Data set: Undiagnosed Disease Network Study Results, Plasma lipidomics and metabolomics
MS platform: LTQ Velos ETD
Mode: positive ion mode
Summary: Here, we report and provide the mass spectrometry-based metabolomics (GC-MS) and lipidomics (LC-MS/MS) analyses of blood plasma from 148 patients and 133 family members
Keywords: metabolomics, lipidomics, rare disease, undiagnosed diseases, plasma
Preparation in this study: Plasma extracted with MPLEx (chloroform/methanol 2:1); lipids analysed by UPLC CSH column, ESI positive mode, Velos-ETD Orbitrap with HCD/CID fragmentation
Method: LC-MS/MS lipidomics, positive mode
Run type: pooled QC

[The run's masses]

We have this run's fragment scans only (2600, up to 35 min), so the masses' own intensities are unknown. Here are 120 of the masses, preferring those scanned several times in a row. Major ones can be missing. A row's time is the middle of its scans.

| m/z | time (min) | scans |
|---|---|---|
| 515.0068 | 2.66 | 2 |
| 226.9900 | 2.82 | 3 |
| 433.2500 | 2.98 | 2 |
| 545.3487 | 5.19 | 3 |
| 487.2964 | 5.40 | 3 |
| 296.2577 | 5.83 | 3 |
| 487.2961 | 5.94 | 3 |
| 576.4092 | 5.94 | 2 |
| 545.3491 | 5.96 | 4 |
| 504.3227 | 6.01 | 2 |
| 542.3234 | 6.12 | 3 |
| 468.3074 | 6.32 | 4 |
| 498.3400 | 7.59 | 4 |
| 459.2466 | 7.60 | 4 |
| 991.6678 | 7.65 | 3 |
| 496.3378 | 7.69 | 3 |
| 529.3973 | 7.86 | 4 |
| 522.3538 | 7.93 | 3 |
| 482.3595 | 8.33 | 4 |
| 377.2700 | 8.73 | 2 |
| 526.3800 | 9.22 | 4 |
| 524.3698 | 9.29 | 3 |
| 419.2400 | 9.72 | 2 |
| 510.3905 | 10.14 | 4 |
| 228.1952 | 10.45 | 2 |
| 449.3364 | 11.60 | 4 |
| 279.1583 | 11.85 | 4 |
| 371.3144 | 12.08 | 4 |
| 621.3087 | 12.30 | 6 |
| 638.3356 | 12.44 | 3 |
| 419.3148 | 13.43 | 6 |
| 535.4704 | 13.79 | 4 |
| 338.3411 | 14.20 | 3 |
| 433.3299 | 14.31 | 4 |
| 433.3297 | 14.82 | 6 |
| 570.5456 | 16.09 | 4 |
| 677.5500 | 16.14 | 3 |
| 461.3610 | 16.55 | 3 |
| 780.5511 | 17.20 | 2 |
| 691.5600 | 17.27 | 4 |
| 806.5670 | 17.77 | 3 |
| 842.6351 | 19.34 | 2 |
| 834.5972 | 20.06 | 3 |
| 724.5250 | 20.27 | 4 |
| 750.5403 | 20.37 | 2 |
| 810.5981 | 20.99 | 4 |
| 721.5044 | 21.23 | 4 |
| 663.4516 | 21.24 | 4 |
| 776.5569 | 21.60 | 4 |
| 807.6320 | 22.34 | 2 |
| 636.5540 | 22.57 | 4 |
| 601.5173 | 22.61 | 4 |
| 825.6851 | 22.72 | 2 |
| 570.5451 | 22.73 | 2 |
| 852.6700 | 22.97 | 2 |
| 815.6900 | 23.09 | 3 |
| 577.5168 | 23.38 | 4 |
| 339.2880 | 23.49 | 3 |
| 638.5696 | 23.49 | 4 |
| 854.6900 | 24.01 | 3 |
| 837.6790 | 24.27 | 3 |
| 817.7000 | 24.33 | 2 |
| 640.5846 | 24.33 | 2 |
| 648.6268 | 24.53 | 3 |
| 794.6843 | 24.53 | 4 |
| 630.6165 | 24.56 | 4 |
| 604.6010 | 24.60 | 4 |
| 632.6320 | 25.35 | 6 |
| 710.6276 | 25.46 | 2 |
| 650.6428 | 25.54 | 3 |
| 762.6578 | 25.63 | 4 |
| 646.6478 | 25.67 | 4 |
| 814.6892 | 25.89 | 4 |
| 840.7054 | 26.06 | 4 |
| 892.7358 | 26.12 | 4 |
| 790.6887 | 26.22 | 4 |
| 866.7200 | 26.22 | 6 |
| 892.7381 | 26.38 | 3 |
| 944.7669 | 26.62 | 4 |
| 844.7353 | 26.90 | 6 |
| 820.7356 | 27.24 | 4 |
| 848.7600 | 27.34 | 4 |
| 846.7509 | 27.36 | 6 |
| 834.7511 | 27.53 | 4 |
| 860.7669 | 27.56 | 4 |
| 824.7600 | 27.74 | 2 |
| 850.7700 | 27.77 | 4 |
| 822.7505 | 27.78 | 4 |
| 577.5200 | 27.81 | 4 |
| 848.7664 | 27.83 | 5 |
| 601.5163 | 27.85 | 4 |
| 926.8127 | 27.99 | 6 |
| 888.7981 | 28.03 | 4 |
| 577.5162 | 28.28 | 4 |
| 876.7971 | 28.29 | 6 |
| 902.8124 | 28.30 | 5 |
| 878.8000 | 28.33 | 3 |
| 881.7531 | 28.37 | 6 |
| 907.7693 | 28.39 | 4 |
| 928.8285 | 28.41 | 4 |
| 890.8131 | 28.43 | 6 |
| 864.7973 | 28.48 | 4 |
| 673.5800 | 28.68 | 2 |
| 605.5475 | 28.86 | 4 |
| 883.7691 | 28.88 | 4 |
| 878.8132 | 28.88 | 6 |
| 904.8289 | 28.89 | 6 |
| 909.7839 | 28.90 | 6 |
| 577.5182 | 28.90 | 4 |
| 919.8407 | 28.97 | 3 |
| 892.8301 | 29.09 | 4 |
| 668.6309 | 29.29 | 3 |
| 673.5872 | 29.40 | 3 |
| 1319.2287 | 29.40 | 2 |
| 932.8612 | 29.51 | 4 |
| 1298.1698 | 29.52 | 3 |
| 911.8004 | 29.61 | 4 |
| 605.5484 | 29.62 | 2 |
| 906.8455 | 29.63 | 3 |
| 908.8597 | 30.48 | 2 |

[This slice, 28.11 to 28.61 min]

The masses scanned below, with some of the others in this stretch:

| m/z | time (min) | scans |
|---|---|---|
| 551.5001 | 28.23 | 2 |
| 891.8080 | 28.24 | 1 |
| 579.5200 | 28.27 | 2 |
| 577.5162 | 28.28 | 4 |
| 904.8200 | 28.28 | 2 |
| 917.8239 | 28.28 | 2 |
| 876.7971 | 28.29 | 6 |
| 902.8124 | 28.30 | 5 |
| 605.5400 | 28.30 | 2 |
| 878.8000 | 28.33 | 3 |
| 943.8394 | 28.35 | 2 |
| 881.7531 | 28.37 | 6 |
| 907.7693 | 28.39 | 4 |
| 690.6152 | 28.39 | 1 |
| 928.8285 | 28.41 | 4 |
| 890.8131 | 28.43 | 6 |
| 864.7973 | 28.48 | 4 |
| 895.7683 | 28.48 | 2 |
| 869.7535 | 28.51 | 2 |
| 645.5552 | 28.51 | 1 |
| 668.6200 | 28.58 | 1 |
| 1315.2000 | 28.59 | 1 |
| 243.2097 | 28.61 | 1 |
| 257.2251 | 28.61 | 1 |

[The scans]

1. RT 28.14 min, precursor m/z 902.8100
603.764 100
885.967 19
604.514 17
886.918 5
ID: Composition C57H108NO6+; not identified further. This scan alone may not settle the call.

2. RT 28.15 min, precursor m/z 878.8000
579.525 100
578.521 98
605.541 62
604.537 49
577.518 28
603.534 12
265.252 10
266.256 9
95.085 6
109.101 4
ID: Tentative composition C55H106NO6+. The selected precursor is its M+2 isotope peak.

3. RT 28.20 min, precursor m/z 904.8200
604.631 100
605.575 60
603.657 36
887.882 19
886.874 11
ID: Tentative composition C57H108NO6+. The selected precursor is its M+2 isotope peak.

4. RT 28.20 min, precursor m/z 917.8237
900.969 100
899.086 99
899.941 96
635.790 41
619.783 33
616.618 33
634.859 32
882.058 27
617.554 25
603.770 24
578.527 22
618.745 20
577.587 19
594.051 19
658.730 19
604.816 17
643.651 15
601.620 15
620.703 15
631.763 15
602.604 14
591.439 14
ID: Tentative composition C57H109N2O6+. This scan alone may not settle the call.

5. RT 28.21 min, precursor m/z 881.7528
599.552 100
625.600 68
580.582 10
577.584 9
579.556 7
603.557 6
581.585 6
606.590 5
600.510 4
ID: Composition C55H102NaO6+; not identified further. This scan alone may not settle the call.

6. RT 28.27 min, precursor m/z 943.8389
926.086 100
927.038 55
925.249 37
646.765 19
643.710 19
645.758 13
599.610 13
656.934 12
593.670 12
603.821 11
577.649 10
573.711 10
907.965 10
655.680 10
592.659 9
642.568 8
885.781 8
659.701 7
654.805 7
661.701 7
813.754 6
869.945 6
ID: Tentative composition C59H111N2O6+. This ion alone may not settle the call.

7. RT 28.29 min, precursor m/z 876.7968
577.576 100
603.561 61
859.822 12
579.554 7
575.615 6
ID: Composition C55H106NO6+; not identified further. This scan alone may not settle the call.

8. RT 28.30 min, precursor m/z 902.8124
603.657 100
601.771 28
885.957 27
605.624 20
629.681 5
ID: Tentative composition C57H108NO6+. This scan alone may not settle the call.

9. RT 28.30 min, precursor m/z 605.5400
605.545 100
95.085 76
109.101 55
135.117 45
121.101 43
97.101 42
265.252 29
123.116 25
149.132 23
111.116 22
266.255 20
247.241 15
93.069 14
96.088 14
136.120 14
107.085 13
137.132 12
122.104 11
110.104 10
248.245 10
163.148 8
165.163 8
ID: Tentative composition C39H71O4+.

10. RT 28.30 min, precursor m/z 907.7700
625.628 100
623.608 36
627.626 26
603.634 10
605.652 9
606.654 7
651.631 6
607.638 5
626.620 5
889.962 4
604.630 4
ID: C57H104NaO6+; most likely C57H104O6 as [M+Na]+. No structure assigned. This scan alone may not settle the call.
Assigned peaks: 627.626 = C40H83O4+; 625.628 = C44H81O+; 607.638 = C41H83O2+

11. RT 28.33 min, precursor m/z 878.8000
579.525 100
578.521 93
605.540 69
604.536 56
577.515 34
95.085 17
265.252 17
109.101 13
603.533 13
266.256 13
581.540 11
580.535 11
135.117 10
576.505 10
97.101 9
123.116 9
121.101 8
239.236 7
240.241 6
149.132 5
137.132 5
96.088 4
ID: Tentative composition C55H106NO6+. The selected precursor is its M+2 isotope peak.

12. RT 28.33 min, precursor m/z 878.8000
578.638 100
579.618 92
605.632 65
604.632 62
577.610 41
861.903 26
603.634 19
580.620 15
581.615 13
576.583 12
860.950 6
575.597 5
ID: Tentative composition C55H106NO6+. The selected precursor is its M+2 isotope peak.

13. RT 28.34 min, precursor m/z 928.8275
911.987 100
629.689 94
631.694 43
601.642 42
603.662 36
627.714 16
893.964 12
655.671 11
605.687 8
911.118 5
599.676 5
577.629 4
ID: Tentative composition C59H110NO6+. This scan alone may not settle the call.

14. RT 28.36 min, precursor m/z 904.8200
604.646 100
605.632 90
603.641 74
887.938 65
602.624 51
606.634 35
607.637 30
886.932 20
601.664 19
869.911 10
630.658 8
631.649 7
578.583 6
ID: Tentative composition C57H108NO6+. The selected precursor is its M+2 isotope peak.

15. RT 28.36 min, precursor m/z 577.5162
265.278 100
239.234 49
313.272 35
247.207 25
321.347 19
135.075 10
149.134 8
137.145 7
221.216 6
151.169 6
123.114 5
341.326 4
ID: Tentative composition C37H69O4+.

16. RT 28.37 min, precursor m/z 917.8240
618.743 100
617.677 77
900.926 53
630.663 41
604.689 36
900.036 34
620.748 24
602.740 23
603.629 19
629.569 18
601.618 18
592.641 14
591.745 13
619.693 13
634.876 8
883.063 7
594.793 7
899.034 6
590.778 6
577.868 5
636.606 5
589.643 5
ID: Tentative composition C57H109N2O6+. This ion alone may not settle the call.

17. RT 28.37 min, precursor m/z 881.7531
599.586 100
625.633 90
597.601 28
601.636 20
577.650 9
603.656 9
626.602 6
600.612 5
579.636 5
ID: Composition C55H102NaO6+; not identified further. This scan alone may not settle the call.

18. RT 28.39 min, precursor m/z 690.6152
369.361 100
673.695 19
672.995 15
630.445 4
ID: Tentative composition C47H80NO2+. This scan alone may not settle the call.

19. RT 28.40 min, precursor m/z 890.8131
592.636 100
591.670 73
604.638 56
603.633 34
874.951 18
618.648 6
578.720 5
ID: Tentative composition C56H108NO6+.
Assigned peaks: 604.638 = C41H82NO+; 592.636 = C40H82NO+

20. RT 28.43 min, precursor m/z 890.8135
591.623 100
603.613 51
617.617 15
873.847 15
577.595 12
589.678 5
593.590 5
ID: Composition C56H108NO6+; not identified further. This scan alone may not settle the call.

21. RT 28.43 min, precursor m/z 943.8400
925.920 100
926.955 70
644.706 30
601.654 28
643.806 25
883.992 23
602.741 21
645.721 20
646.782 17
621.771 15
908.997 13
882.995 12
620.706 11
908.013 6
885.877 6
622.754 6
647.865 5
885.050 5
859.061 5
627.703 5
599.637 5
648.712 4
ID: Tentative composition C59H111N2O6+. This ion alone may not settle the call.

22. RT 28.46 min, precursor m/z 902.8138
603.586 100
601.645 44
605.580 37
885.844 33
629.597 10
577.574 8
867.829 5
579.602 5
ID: Tentative composition C57H108NO6+.

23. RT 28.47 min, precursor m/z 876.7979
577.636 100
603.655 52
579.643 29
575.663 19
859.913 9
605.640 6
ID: Tentative composition C55H106NO6+.

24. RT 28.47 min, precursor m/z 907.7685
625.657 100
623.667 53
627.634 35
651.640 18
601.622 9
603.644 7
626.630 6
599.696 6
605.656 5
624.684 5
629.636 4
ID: Composition C57H104NaO6+; not identified further. This scan alone may not settle the call.

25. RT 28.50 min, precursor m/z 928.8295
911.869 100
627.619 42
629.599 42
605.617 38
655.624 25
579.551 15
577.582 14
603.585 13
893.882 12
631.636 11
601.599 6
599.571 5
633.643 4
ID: Tentative composition C59H110NO6+. This scan alone may not settle the call.

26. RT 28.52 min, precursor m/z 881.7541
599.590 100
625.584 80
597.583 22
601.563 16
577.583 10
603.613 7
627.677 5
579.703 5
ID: Composition C55H102NaO6+; not identified further. This scan alone may not settle the call.

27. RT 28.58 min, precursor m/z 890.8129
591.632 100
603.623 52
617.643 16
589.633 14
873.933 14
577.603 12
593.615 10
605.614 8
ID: Composition C56H108NO6+; not identified further. Likely class: Glycerolipids. This scan alone may not settle the call.

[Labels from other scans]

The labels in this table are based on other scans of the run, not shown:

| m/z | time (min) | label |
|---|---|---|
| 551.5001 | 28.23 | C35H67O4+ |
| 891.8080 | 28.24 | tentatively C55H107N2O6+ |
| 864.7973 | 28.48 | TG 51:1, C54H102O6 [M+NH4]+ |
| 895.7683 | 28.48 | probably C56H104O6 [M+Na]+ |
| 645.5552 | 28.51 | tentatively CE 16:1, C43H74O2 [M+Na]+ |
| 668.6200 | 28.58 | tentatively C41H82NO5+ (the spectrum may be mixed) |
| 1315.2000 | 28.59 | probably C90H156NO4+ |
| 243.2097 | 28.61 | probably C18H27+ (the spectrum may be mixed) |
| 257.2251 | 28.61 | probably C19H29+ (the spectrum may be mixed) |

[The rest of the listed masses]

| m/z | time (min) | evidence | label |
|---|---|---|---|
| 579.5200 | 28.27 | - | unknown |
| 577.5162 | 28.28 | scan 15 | tentatively C37H69O4+ |
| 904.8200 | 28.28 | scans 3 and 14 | perhaps an isotope peak of C57H108NO6+ |
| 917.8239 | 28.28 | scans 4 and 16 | tentatively C57H109N2O6+ |
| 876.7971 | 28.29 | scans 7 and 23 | probably C55H106NO6+ |
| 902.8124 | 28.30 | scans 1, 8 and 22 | probably C57H108NO6+ |
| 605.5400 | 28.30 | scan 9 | perhaps an isotope peak of C39H71O4+ |
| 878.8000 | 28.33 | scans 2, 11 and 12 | perhaps an isotope peak of C55H106NO6+ |
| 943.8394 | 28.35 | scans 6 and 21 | tentatively C59H111N2O6+ |
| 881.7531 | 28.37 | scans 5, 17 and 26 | probably C55H102NaO6+ |
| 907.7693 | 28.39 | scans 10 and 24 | probably C57H104O6 [M+Na]+ |
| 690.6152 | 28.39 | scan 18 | tentatively C47H80NO2+ |
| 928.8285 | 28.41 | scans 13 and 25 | tentatively C59H110NO6+ |
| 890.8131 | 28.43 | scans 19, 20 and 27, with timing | probably [M+NH4]+ of the molecule that gives 895.7683 (C56H104O6) |
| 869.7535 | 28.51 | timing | probably [M+Na]+ of the molecule that gives 864.7973 (TG 51:1) |

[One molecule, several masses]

- At 28.48 min, 2 masses probably come from one molecule, TG 51:1 (C54H102O6): 864.7973 [M+NH4]+ and 869.7535 [M+Na]+.
- At 28.48 min, 2 masses probably come from one molecule, C56H104O6: 895.7683 [M+Na]+ and 890.8131 [M+NH4]+.